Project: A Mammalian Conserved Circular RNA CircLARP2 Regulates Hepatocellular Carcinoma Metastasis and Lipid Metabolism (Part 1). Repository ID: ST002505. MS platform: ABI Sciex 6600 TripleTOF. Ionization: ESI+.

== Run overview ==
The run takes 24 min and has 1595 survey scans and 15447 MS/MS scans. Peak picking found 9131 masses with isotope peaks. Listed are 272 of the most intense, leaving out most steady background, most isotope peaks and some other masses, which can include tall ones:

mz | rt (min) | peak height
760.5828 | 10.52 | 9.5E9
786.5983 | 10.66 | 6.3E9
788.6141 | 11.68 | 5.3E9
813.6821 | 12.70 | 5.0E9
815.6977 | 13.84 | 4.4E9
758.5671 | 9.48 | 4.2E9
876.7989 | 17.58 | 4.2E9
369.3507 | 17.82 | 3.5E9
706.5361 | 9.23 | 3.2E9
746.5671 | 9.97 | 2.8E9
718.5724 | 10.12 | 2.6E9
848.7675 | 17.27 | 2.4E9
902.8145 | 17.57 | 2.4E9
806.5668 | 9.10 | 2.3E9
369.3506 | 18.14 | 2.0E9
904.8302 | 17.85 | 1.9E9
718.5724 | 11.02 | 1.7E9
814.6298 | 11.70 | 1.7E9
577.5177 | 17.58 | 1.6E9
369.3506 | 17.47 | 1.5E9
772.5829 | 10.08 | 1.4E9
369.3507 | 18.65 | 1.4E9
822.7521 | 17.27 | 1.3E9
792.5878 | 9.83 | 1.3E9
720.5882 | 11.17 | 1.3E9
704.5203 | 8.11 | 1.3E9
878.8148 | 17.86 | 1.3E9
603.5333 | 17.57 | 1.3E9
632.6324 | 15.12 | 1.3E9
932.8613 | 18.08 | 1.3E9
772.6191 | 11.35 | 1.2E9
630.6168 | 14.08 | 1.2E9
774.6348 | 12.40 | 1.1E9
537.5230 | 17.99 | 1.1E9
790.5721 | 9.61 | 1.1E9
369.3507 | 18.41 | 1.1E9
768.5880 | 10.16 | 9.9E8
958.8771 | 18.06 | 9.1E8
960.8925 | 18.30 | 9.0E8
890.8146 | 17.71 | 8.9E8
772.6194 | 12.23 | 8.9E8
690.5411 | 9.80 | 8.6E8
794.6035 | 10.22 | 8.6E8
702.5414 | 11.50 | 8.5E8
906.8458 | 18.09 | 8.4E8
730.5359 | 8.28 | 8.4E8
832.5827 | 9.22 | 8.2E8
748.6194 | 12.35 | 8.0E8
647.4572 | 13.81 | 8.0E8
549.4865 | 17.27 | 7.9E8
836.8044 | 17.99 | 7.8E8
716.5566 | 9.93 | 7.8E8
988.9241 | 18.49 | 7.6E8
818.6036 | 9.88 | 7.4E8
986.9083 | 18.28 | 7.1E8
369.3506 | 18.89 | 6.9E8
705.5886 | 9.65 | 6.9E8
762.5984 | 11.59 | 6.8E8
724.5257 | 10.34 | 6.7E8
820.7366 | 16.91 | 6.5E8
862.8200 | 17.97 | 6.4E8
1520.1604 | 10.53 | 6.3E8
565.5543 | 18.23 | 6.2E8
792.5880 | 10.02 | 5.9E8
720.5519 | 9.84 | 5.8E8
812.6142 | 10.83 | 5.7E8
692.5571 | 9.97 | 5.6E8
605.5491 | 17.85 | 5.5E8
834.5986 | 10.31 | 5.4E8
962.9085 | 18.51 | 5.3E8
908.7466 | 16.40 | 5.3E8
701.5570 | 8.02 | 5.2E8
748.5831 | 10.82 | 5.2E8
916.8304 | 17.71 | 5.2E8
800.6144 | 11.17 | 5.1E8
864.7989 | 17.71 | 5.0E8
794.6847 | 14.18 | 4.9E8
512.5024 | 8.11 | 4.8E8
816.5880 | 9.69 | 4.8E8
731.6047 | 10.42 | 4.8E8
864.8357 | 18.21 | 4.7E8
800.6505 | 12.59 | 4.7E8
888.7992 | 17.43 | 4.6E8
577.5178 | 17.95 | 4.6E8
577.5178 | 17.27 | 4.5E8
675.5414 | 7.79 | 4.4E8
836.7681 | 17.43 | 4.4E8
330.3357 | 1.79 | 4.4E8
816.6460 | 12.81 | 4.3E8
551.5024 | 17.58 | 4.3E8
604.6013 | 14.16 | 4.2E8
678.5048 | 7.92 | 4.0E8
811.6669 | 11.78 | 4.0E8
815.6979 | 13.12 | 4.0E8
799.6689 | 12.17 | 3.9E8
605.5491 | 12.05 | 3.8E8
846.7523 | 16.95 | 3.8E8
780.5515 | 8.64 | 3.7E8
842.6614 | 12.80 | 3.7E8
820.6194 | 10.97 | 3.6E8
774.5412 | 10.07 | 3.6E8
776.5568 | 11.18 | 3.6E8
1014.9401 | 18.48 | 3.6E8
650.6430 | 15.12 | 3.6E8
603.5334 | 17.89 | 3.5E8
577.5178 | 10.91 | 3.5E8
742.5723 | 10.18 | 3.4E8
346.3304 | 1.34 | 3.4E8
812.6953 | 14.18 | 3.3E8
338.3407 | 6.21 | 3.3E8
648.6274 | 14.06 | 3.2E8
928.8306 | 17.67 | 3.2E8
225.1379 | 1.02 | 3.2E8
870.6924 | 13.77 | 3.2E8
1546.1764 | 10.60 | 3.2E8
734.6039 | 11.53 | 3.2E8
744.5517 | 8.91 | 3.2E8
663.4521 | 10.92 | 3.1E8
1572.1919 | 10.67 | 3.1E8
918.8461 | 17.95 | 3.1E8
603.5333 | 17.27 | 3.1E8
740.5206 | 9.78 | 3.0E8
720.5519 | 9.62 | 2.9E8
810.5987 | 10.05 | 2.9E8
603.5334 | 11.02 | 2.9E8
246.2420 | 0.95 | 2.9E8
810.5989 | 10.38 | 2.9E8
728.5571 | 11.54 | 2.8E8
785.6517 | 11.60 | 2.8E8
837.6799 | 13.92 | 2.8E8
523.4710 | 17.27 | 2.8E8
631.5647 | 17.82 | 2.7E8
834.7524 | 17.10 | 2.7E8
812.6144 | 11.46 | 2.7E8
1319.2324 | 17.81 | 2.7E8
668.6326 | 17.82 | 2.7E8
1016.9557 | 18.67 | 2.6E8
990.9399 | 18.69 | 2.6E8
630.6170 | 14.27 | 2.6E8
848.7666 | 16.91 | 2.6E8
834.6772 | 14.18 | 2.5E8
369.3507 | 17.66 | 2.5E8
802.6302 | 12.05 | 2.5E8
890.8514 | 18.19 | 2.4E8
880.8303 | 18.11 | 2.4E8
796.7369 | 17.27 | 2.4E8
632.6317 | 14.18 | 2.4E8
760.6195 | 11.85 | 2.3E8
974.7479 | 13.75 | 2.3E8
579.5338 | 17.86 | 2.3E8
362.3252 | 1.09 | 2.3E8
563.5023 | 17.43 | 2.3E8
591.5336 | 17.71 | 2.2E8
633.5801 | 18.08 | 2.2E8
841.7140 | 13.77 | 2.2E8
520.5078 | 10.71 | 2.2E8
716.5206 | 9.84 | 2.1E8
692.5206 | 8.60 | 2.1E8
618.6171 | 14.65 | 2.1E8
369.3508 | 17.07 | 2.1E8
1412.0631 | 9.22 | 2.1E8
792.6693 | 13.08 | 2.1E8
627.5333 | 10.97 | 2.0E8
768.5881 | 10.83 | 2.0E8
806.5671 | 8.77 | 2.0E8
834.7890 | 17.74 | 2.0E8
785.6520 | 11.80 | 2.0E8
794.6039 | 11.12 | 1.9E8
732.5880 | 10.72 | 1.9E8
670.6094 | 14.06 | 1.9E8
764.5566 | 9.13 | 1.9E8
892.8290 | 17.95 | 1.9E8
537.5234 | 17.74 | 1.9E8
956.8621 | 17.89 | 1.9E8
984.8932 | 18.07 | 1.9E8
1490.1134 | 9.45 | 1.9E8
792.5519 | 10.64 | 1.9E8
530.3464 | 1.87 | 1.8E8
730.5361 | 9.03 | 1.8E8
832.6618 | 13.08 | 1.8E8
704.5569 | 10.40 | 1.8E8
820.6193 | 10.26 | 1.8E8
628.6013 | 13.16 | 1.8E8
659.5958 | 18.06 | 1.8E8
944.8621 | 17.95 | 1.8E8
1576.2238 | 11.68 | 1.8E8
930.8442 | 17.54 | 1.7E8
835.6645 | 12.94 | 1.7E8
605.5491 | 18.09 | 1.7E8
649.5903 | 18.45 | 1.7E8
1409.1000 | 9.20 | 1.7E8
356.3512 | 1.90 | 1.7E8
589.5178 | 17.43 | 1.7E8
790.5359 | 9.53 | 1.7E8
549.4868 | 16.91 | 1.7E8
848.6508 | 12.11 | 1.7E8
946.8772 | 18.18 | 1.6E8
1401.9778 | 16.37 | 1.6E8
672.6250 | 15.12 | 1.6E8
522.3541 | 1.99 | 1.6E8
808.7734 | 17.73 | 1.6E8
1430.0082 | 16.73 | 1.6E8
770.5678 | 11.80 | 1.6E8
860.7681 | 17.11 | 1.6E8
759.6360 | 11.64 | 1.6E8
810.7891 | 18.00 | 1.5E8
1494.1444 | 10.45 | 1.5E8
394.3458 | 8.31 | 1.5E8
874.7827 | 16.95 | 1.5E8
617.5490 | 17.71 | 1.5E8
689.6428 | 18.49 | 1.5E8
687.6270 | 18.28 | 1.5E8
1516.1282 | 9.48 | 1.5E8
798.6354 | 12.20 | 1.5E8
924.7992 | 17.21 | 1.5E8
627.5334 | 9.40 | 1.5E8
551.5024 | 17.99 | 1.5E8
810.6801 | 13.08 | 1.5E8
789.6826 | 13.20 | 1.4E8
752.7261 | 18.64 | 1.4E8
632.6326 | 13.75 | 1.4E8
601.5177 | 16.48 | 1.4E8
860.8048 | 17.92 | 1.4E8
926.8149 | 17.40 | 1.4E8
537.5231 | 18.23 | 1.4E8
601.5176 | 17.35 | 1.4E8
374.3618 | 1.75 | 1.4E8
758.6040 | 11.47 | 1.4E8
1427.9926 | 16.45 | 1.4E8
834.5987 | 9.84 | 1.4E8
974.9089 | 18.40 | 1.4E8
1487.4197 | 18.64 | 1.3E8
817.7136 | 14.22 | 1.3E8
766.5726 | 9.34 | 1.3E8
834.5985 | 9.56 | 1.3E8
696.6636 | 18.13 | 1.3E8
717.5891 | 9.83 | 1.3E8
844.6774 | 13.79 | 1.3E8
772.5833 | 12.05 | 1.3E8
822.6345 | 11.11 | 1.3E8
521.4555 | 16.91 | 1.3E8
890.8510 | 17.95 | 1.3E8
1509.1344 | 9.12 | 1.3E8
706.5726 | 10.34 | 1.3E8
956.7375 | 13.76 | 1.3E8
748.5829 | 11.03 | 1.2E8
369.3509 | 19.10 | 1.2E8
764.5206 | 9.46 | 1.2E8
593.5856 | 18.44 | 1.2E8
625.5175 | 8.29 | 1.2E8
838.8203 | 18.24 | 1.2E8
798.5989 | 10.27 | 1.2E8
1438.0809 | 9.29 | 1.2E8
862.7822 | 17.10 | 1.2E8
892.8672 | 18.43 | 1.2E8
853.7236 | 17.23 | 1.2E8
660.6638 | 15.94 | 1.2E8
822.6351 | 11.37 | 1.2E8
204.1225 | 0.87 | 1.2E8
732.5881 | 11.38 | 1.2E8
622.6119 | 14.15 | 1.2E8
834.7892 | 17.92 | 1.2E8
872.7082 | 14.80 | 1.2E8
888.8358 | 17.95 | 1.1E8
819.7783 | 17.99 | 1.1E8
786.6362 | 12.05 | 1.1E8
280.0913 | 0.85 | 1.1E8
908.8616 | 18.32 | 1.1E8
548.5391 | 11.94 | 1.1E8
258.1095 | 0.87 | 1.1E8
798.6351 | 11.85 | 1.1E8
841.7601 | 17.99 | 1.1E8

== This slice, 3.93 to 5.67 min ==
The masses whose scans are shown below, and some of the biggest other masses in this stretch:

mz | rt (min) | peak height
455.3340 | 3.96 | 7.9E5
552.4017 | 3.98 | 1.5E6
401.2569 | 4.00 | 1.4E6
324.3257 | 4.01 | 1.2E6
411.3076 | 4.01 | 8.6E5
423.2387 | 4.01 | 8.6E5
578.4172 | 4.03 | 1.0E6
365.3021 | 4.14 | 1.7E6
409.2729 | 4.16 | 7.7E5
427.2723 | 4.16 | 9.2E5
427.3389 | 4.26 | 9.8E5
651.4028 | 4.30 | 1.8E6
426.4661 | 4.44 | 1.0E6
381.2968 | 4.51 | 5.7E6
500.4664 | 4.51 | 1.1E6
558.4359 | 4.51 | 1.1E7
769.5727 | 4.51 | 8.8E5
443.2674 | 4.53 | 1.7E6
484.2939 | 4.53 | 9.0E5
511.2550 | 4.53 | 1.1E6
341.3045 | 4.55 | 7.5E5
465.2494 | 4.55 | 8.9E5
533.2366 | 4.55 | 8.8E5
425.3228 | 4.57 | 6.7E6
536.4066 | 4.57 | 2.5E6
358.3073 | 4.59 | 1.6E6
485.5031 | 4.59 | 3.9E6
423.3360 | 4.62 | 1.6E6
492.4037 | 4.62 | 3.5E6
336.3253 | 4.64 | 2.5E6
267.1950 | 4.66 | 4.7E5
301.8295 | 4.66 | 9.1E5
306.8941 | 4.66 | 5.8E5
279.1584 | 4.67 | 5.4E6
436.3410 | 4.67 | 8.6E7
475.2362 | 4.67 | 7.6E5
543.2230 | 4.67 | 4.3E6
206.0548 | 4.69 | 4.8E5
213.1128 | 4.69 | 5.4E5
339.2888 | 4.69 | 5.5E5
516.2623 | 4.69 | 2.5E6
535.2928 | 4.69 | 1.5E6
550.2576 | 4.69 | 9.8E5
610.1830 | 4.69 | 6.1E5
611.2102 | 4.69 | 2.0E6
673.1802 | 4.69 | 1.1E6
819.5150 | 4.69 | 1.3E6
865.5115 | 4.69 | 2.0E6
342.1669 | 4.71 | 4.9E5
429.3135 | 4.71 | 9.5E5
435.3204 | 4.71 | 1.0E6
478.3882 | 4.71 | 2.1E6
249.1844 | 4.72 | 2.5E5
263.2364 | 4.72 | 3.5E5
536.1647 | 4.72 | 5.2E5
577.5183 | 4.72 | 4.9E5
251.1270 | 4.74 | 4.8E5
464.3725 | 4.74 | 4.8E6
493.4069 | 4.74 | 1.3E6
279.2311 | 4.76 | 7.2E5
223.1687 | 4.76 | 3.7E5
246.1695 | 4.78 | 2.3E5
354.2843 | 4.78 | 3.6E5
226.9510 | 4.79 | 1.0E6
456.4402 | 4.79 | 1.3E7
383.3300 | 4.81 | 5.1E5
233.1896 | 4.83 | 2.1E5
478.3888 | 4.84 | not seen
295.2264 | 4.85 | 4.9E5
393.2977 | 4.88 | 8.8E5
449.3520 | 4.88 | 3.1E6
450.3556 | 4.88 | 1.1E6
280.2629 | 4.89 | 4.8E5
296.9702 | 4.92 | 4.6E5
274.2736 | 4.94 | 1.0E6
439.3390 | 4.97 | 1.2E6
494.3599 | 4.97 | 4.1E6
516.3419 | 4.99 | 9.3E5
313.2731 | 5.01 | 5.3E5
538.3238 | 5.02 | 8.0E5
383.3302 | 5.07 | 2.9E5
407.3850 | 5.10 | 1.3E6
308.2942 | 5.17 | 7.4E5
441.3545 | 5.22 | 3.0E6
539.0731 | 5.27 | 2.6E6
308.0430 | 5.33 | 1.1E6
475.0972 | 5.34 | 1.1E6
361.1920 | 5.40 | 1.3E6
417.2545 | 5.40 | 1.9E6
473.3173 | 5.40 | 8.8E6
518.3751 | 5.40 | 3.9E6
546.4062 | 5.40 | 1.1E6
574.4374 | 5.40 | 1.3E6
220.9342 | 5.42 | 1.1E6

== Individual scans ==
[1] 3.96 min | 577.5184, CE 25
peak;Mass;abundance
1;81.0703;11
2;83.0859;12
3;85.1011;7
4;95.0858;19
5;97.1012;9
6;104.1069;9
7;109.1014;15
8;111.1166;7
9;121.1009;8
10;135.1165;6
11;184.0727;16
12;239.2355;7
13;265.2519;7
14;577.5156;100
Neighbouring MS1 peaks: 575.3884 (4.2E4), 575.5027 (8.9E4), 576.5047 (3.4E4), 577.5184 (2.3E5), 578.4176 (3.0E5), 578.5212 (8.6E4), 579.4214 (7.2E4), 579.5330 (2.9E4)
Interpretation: Fragments with one fitting formula: 135.1165 C10H15+, 121.1009 C9H13+, 111.1166 C8H15+, 109.1014 C8H13+, 104.1069 C5H14NO+, 97.1012 C7H13+, 95.0858 C7H11+, 85.1011 C6H13+, 83.0859 C6H11+, 81.0703 C6H9+. Often a marker: 104.1069 (choline); isomers are possible. No confident formula. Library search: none.

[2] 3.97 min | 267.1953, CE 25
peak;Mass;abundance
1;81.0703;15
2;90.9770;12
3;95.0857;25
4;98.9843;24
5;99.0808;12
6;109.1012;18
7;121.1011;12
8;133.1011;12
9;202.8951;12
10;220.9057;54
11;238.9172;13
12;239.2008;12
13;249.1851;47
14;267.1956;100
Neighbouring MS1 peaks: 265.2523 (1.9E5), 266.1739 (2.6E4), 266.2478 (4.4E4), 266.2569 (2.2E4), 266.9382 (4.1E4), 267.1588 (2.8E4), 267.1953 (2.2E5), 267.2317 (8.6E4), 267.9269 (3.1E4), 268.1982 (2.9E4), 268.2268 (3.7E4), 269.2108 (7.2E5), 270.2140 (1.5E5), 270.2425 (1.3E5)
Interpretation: Composition C16H27O3+; not identified further.
Fragment ions:
- 81.0703 = C6H9+
- 95.0857 = C7H11+
- 99.0808 = C6H11O+
- 109.1012 = C8H13+
- 121.1011 = C9H13+
- 133.1011 = C10H13+
- 239.2008 = C15H27O2+ loss of CO
- 249.1851 = C16H25O2+ loss of H2O
- 267.1956 = C16H27O3+ precursor

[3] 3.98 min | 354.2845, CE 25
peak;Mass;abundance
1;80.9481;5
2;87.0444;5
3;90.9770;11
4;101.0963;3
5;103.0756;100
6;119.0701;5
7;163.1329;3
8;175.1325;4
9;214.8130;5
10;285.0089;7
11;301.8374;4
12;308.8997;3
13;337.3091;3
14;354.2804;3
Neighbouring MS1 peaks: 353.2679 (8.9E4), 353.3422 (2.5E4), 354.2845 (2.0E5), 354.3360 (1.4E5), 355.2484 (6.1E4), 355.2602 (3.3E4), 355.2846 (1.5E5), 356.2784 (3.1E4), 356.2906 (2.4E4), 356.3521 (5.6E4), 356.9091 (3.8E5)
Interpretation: Fragments with one fitting formula: 119.0701 C5H11O3+, 103.0756 C5H11O2+, 87.0444 C4H7O2+. No confident formula. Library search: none.

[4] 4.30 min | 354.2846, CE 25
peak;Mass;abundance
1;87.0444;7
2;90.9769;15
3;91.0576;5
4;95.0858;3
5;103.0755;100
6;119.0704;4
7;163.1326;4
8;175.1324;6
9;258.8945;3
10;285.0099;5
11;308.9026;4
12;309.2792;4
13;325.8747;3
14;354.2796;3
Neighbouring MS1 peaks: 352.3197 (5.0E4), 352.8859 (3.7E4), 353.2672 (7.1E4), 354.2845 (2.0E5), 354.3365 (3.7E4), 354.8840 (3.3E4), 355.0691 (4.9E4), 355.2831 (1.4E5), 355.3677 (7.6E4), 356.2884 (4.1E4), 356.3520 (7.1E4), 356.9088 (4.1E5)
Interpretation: Ion formula probably C17H40NO6+.
Chance of each structure for C17H36O6 [M+NH4]+:
- CCCCOCCOCCOCOCCOCCOCCCC (33%)
- not listed (67%)
Fragment ions:
- 87.0444 = C4H7O2+
- 103.0755 = C5H11O2+
- 163.1326 = C8H19O3+
- 175.1324 = C9H19O3+

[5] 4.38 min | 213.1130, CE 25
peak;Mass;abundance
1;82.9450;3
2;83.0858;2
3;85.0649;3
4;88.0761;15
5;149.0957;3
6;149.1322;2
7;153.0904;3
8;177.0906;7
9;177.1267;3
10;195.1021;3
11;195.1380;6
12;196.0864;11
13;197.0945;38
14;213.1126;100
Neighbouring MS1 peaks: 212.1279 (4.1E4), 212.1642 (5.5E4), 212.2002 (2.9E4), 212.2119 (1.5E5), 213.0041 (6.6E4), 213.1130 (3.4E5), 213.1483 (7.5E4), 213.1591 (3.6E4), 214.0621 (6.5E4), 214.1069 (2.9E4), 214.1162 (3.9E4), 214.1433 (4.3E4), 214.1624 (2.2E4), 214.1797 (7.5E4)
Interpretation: Ion C12H13N4+, likely [M+H]+ of C12H12N4; structure open.
Chance of each structure for C12H12N4 [M+H]+:
- carbazole-3,6,9-triamine, Nc1ccc2c(c1)c1cc(N)ccc1n2N (13%)
- carbazole-2,7,9-triamine, Nc1ccc2c3ccc(N)cc3n(N)c2c1 (10%)
- 5,10-dihydrophenazine-2,8-diamine, Nc1ccc2c(c1)Nc1cc(N)ccc1N2 (5%)
- biphenylene-2,3,6,7-tetramine, Nc1cc2c(cc1N)-c1cc(N)c(N)cc1-2 (5%)
- not listed (67%)
Fragment ions:
- 196.0864 = C12H10N3+ loss of NH3
- 197.0945 = C12H11N3+•
- 213.1126 = C12H13N4+ precursor

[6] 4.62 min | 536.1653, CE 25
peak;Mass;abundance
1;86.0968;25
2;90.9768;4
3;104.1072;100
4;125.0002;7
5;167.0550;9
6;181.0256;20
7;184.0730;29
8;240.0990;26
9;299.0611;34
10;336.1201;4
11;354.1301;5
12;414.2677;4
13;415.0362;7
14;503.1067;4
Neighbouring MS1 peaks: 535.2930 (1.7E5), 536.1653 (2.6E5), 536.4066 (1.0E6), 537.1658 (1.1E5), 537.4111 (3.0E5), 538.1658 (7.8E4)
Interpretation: Likely siloxane background ion. A better scan would help confirm this. The spectrum may be mixed.

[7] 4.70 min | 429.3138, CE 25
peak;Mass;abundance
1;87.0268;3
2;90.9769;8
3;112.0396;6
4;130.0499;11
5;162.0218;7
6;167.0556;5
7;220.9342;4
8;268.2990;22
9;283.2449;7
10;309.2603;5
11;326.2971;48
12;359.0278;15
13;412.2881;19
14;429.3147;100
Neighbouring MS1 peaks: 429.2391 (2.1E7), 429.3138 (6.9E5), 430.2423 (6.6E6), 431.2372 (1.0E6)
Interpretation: Mass differences fit NH3 to 412.2881. Fragments with one fitting formula: 130.0499 C5H8NO3+, 112.0396 C5H6NO2+. No confident formula. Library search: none. The spectrum may be mixed.

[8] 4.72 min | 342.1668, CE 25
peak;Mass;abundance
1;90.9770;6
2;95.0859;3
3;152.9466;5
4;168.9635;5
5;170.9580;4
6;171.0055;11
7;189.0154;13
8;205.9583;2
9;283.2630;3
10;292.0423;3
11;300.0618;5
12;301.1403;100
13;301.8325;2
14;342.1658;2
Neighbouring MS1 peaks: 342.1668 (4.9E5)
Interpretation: Composition C18H25NNaO4+; not identified further. Another ion of the same compound would help confirm this.
Fragment ions:
- 189.0154 = C8H6NaO4+
- 301.1403 = C16H22NaO4+ loss of C2H3N
- 342.1658 = C18H25NNaO4+ precursor

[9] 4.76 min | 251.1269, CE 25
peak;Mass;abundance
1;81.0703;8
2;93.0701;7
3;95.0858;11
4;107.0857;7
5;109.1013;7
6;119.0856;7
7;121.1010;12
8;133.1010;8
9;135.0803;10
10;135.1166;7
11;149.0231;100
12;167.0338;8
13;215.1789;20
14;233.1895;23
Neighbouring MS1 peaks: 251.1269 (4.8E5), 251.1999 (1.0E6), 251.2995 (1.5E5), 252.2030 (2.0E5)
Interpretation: Ion C14H19O4+, likely [M+H]+ of C14H18O4; structure open.
Chance of each structure for C14H18O4 [M+H]+:
- Diisopropyl phthalate, CC(C)OC(=O)c1ccccc1C(=O)OC(C)C (10%)
- Dipropyl phthalate, CCCOC(=O)c1ccccc1C(=O)OCCC (5%)
- Monohexyl Phthalate, CCCCCCOC(=O)c1ccccc1C(=O)O (3%)
- not listed (82%)
Fragment ions:
- 81.0703 = C6H9+
- 93.0701 = C7H9+
- 95.0858 = C7H11+
- 107.0857 = C8H11+
- 109.1013 = C8H13+
- 119.0856 = C9H11+
- 121.1010 = C9H13+
- 133.1010 = C10H13+
- 135.0803 = C9H11O+
- 135.1166 = C10H15+
- 149.0231 = C8H5O3+
- 167.0338 = C8H7O4+ loss of C6H12

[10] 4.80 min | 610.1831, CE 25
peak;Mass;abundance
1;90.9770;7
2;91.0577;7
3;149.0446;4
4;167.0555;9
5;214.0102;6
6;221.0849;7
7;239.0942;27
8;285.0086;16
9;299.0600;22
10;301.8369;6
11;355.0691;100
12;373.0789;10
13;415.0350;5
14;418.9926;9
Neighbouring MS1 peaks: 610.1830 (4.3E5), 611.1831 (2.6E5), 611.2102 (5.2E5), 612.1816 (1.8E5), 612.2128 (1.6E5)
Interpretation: Likely siloxane background ion.

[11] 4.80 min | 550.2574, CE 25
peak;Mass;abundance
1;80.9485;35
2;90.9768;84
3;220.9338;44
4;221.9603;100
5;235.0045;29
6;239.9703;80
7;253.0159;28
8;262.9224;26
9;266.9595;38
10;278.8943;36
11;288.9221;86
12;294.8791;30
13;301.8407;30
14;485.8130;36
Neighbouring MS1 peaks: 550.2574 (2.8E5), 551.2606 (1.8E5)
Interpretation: No confident formula. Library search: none.

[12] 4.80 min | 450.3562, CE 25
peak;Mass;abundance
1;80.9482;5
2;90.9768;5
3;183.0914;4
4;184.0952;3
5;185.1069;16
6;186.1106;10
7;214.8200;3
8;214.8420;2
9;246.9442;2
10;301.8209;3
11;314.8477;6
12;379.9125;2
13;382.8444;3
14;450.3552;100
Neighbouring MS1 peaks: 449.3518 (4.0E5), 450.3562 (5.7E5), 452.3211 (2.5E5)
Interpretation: Ion formula probably C30H45N2O+. What was isolated is the M+1 isotope of that ion.

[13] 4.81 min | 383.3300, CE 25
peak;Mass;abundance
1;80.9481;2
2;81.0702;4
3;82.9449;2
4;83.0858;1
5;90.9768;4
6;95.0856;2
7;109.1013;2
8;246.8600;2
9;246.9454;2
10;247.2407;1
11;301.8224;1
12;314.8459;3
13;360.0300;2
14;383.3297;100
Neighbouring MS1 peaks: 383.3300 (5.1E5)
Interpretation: Ion formula probably C27H43O+. This spectrum alone may not be enough to confirm it.

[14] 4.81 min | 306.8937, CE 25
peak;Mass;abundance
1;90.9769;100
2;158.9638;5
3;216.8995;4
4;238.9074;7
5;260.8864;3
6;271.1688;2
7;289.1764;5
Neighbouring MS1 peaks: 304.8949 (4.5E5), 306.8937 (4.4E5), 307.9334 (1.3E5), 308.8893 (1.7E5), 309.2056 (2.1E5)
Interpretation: Likely inorganic or metal-containing ion.

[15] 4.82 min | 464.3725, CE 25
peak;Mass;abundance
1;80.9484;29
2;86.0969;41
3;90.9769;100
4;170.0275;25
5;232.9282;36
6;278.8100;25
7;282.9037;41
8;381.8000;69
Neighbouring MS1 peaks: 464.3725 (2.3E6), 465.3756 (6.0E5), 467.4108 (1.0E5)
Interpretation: Ion formula probably C28H50NO4+. Much of the strong signal is not assigned to this ion.

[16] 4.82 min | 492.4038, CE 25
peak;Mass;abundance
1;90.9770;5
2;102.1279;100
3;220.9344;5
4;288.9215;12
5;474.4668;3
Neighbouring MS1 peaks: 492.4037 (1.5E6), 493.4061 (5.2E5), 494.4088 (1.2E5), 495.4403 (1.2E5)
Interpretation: Ion formula probably C30H54NO4+.
Fragment ions:
- 102.1279 = C6H16N+

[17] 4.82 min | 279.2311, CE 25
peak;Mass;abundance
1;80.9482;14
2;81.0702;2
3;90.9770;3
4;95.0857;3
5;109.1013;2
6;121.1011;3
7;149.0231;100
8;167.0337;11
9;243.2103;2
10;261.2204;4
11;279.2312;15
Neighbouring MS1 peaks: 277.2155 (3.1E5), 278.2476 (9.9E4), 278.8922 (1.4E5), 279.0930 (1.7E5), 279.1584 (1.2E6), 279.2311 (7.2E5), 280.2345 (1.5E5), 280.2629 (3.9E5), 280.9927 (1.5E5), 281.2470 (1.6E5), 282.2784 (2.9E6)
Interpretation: Composition C18H31O2+; not identified further. Much of the strong signal is not assigned to this ion. The spectrum may be mixed.

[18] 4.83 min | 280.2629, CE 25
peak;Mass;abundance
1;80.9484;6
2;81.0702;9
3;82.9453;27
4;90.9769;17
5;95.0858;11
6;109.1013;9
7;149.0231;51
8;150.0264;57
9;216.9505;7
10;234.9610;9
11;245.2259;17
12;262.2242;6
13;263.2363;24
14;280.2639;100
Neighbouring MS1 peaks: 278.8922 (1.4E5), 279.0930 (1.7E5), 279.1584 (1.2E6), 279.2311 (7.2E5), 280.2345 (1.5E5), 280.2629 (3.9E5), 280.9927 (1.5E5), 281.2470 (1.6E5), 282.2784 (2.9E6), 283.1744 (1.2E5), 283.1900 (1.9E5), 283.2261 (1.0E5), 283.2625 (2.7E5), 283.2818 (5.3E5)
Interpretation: Ion formula probably C18H34NO+. This spectrum alone may not be enough to confirm it.

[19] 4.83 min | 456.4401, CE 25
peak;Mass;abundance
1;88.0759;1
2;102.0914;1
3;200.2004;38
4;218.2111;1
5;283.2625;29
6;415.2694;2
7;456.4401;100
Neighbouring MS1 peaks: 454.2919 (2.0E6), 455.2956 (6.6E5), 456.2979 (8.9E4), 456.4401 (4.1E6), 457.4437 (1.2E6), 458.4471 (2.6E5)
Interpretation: Ion C28H58NO3+; neutral C28H57NO3, RDBE 1; structure open.
Fragment ions:
- 200.2004 = C12H26NO+
- 283.2625 = C18H35O2+
- 456.4401 = C28H58NO3+ precursor

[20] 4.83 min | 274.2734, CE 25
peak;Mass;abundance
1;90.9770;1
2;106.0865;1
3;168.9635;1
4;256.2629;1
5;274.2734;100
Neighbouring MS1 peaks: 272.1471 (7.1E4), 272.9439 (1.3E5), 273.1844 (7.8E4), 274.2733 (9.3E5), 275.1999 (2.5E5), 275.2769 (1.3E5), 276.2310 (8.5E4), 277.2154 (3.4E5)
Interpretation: Ion formula probably C16H36NO2+.

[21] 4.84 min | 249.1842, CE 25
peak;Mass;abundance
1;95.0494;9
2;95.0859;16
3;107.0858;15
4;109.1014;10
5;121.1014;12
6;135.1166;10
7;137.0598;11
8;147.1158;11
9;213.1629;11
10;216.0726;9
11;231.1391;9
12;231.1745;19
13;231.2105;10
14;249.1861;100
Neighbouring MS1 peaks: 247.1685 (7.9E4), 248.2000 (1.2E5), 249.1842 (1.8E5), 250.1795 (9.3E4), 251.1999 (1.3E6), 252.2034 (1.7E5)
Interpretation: Composition C16H25O2+; not identified further.
Fragment ions:
- 95.0494 = C6H7O+
- 95.0859 = C7H11+
- 107.0858 = C8H11+
- 109.1014 = C8H13+
- 121.1014 = C9H13+
- 135.1166 = C10H15+
- 137.0598 = C8H9O2+
- 213.1629 = C16H21+ loss of 2 H2O
- 231.1745 = C16H23O+ loss of H2O
- 249.1861 = C16H25O2+ precursor

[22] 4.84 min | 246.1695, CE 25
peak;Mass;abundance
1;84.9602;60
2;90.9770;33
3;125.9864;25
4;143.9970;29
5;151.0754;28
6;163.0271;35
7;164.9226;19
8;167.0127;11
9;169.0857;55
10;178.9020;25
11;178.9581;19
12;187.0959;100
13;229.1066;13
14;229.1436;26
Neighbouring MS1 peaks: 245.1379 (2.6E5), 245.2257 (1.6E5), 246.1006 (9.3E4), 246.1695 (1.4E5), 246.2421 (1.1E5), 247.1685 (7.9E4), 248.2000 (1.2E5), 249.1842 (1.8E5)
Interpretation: Composition C12H24NO4+; not identified further. The spectrum may be mixed.

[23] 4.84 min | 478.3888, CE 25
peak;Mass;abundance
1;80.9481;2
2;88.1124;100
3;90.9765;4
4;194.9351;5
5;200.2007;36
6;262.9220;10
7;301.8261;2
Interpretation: Ion formula probably C29H52NO4+. A better scan would help confirm this.
Fragment ions:
- 88.1124 = C5H14N+
- 200.2007 = C12H26NO+

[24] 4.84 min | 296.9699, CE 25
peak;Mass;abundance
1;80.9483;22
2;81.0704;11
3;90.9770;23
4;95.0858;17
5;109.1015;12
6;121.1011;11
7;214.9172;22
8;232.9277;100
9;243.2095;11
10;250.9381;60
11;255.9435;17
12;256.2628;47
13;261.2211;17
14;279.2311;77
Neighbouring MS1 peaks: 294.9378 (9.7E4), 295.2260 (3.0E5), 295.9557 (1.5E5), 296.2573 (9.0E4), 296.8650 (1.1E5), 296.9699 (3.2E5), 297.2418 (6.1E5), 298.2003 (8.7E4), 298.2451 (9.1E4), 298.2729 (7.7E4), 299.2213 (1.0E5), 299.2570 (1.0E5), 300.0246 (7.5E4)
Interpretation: Fragments with one fitting formula: 95.0858 C7H11+, 81.0704 C6H9+. No confident formula. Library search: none. The spectrum may be mixed.

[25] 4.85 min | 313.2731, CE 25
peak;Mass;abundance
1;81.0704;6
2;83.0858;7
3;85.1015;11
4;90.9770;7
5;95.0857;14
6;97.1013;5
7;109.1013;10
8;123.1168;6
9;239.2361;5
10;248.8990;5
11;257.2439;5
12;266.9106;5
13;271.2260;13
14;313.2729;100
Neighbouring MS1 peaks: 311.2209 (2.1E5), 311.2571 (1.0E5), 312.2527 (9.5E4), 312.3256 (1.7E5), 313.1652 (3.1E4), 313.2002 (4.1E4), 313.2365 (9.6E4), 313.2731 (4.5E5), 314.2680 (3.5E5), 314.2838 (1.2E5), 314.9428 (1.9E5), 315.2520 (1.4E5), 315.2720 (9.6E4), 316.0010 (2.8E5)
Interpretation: A weak lead: MG 16:0, C19H38O4, [M+H-H2O]+.
Fragment ions:
- 81.0704 = C6H9+
- 83.0858 = C6H11+
- 85.1015 = C6H13+
- 95.0857 = C7H11+
- 97.1013 = C7H13+
- 109.1013 = C8H13+
- 123.1168 = C9H15+
- 271.2260 = C16H31O3+ loss of C3H6
- 313.2729 = C19H37O3+ precursor

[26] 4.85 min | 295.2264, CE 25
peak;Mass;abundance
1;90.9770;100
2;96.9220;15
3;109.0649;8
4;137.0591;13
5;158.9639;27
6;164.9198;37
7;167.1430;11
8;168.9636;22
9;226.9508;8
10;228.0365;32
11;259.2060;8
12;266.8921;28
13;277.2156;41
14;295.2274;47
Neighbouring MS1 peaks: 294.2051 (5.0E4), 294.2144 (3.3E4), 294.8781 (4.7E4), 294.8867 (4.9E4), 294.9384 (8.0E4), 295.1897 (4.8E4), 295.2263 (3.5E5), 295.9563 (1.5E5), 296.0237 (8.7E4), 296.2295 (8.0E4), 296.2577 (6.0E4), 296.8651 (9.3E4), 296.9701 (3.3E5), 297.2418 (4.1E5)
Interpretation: Ion C18H31O3+, likely [M+H]+ of C18H30O3; structure open. Much of the strong signal is not assigned to this ion.

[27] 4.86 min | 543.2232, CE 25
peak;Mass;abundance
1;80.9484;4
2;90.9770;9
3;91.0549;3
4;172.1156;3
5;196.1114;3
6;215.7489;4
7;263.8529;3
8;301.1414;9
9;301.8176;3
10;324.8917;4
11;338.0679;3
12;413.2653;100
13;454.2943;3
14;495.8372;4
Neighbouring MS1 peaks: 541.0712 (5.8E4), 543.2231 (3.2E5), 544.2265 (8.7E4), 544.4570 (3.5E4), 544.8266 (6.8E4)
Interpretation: No confident formula. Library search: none.

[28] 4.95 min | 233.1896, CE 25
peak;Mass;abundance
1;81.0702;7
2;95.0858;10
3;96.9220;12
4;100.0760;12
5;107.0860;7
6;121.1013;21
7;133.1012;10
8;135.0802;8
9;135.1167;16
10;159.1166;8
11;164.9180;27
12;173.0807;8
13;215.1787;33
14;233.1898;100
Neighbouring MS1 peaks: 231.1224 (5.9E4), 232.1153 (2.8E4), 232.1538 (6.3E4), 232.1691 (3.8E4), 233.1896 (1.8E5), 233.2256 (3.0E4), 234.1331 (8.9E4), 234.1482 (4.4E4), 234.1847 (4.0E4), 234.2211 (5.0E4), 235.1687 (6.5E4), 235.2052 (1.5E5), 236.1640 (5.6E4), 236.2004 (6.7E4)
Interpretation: Composition C16H25O+; not identified further.
Fragment ions:
- 81.0702 = C6H9+
- 95.0858 = C7H11+
- 107.0860 = C8H11+
- 121.1013 = C9H13+
- 133.1012 = C10H13+
- 135.0802 = C9H11O+ loss of C7H14
- 135.1167 = C10H15+ loss of C6H10O
- 159.1166 = C12H15+ loss of C4H10O
- 215.1787 = C16H23+ loss of H2O
- 233.1898 = C16H25O+ precursor

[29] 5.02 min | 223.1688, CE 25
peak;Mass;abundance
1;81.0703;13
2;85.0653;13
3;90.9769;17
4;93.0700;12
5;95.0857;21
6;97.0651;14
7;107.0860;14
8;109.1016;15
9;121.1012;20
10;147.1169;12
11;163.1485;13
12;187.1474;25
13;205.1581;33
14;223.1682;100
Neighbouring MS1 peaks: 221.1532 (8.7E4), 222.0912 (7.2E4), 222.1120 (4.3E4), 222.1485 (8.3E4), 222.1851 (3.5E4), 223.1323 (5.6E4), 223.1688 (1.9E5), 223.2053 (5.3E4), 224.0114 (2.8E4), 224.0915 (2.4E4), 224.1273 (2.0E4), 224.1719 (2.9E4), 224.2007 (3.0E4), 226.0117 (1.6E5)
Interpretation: Composition C14H23O2+; not identified further.
Fragment ions:
- 81.0703 = C6H9+
- 85.0653 = C5H9O+
- 93.0700 = C7H9+
- 95.0857 = C7H11+
- 97.0651 = C6H9O+
- 107.0860 = C8H11+
- 109.1016 = C8H13+
- 121.1012 = C9H13+
- 147.1169 = C11H15+ loss of C3H8O2
- 163.1485 = C12H19+ loss of C2H4O2
- 187.1474 = C14H19+ loss of 2 H2O
- 205.1581 = C14H21O+ loss of H2O
- 223.1682 = C14H23O2+ precursor

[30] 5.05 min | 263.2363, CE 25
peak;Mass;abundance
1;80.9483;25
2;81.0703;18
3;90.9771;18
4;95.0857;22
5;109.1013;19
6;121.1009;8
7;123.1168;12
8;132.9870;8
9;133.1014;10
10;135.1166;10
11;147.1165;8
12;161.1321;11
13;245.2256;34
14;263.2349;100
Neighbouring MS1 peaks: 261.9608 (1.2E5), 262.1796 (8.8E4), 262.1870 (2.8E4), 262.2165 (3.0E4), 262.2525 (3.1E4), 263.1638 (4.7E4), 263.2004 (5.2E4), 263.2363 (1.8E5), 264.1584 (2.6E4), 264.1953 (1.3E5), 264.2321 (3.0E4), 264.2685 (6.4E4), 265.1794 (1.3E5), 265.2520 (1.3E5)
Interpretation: Mass differences fit H2O to 245.2256. Fragments with one fitting formula: 161.1321 C12H17+, 147.1165 C11H15+, 135.1166 C10H15+, 133.1014 C10H13+, 123.1168 C9H15+, 121.1009 C9H13+, 109.1013 C8H13+, 95.0857 C7H11+, 81.0703 C6H9+. No confident formula. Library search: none.

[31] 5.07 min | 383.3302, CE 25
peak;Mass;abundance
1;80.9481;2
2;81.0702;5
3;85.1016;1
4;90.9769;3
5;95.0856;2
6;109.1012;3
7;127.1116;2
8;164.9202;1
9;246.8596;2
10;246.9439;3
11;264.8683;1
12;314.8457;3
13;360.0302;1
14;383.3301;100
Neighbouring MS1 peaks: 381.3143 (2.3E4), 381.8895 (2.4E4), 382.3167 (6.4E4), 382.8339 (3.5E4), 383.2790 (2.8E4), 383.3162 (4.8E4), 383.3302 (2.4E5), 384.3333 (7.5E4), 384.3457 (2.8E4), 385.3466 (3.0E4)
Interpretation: Ion formula probably C27H43O+. This spectrum alone may not be enough to confirm it.

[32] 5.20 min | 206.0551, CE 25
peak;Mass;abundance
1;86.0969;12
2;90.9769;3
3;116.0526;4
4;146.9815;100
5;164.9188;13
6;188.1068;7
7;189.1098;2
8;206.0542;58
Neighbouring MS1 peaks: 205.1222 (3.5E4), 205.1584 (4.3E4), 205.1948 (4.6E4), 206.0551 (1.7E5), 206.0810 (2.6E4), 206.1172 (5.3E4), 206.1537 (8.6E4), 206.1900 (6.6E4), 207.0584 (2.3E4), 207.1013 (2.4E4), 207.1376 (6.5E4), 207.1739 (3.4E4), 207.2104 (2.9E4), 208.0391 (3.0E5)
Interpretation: Mass differences fit C3H9N to 146.9815. No confident formula. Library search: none. The spectrum may be mixed.

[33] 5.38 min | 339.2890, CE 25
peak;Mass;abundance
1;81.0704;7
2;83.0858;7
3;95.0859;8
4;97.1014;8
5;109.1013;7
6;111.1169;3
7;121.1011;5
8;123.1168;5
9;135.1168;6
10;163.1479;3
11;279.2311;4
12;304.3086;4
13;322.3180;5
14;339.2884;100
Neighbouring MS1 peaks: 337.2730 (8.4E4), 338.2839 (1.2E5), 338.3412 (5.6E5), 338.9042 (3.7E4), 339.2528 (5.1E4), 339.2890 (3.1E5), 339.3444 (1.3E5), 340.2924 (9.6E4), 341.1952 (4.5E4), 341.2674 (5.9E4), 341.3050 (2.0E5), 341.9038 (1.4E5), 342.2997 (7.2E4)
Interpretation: Composition C21H39O3+; not identified further.
Fragment ions:
- 81.0704 = C6H9+
- 83.0858 = C6H11+
- 95.0859 = C7H11+
- 97.1014 = C7H13+
- 109.1013 = C8H13+
- 111.1169 = C8H15+
- 121.1011 = C9H13+
- 123.1168 = C9H15+
- 135.1168 = C10H15+
- 163.1479 = C12H19+
- 279.2311 = C18H31O2+ loss of C3H8O
- 339.2884 = C21H39O3+ precursor

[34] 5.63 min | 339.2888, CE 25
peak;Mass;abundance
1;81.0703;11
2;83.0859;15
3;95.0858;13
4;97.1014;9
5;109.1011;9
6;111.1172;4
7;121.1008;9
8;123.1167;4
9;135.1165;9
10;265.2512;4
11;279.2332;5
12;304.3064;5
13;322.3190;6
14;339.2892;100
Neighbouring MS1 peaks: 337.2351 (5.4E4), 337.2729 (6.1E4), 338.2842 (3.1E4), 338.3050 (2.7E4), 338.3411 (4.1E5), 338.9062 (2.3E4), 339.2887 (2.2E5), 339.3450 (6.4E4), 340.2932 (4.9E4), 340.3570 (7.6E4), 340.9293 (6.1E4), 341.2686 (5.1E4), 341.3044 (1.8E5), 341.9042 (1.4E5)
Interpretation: Composition C21H39O3+; not identified further. Class: Glycerolipids.
Fragment ions:
- 81.0703 = C6H9+
- 83.0859 = C6H11+
- 95.0858 = C7H11+
- 97.1014 = C7H13+
- 109.1011 = C8H13+
- 111.1172 = C8H15+
- 121.1008 = C9H13+
- 123.1167 = C9H15+
- 135.1165 = C10H15+
- 339.2892 = C21H39O3+ precursor

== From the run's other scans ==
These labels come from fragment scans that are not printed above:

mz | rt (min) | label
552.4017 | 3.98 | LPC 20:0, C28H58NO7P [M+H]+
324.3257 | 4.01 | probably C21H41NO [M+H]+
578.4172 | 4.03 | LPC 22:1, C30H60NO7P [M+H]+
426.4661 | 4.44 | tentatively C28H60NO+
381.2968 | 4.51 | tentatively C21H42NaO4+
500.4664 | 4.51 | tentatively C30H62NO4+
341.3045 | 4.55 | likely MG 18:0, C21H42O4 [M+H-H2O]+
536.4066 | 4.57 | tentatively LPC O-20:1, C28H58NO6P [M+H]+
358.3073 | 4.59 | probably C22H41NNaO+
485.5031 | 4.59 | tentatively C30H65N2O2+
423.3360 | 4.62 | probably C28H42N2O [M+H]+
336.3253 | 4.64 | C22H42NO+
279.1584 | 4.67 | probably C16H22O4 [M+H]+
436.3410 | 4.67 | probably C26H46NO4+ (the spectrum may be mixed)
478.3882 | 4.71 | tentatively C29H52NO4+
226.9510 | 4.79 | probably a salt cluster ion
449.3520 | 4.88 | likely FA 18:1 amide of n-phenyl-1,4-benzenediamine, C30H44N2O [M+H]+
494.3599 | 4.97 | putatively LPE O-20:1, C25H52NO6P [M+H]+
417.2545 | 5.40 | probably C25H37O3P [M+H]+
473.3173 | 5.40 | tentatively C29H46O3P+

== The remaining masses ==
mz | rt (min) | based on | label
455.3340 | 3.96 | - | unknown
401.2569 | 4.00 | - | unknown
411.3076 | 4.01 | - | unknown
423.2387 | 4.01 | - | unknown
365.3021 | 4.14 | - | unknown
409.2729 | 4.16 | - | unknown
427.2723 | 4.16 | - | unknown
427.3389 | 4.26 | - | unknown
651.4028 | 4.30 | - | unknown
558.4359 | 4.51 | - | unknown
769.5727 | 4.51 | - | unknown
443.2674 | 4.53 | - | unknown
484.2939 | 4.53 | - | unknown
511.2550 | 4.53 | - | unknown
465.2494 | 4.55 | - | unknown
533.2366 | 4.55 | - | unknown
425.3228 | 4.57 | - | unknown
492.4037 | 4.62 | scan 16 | tentatively C30H54NO4+
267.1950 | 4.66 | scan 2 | C16H27O3+
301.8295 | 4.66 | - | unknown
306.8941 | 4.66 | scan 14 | probably an inorganic or metal-containing ion
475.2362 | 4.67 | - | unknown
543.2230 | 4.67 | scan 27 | unknown
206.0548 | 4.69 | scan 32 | unknown
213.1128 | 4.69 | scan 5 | probably C12H12N4 [M+H]+
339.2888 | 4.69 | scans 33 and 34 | C21H39O3+
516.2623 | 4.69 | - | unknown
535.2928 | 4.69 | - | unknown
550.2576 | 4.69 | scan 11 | unknown
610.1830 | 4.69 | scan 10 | probably a siloxane background ion
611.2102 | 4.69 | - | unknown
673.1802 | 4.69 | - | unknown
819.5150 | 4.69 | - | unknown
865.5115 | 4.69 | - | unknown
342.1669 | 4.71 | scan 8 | probably C18H25NNaO4+
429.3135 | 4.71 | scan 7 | unknown
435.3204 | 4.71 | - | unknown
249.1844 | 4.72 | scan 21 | C16H25O2+
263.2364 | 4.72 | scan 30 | unknown
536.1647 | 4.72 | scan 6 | probably a siloxane background ion
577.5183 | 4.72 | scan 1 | unknown
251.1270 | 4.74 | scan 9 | probably C14H18O4 [M+H]+
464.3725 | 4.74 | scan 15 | tentatively C28H50NO4+ (the spectrum may be mixed)
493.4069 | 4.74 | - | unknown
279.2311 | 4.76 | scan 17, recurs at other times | probably C18H31O2+ (the spectrum may be mixed) (perhaps background, or a peak's tail)
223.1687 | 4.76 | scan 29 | C14H23O2+
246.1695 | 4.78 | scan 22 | probably C12H24NO4+ (the spectrum may be mixed)
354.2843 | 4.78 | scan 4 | tentatively C17H40NO6+
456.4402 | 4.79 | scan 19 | C28H58NO3+
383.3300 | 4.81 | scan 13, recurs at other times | tentatively C27H43O+ (perhaps background, or a peak's tail)
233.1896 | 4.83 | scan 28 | C16H25O+
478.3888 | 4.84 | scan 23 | tentatively C29H52NO4+ (not in the survey scan, so doubtful)
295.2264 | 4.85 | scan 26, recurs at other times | probably C18H30O3 [M+H]+ (the spectrum may be mixed) (perhaps background, or a peak's tail)
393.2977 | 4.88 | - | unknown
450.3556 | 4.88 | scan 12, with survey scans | probably an isotope peak of 449.3520
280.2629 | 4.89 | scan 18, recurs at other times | tentatively C18H34NO+ (perhaps background, or a peak's tail)
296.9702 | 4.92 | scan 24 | unknown
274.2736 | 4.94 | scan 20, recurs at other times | tentatively C16H36NO2+ (perhaps background, or a peak's tail)
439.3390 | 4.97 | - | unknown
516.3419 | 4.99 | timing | probably [M+Na]+ of the molecule that gives 494.3599 (putatively LPE O-20:1)
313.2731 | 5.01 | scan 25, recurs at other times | tentatively MG 16:0, C19H38O4 [M+H-H2O]+ (perhaps background, or a peak's tail)
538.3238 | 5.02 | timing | probably [M+2Na-H]+ of the molecule that gives 494.3599 (putatively LPE O-20:1)
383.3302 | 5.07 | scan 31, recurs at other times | tentatively C27H43O+ (perhaps background, or a peak's tail)
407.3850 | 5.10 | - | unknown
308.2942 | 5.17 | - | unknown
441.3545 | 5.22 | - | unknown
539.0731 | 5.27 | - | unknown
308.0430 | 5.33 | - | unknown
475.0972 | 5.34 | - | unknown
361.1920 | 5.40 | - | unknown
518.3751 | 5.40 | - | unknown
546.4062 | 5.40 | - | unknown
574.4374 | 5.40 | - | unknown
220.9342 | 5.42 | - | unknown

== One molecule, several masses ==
- At 4.97 min, 3 masses probably come from one molecule, putatively LPE O-20:1 (C25H52NO6P): 494.3599 [M+H]+, 516.3419 [M+Na]+ and 538.3238 [M+2Na-H]+.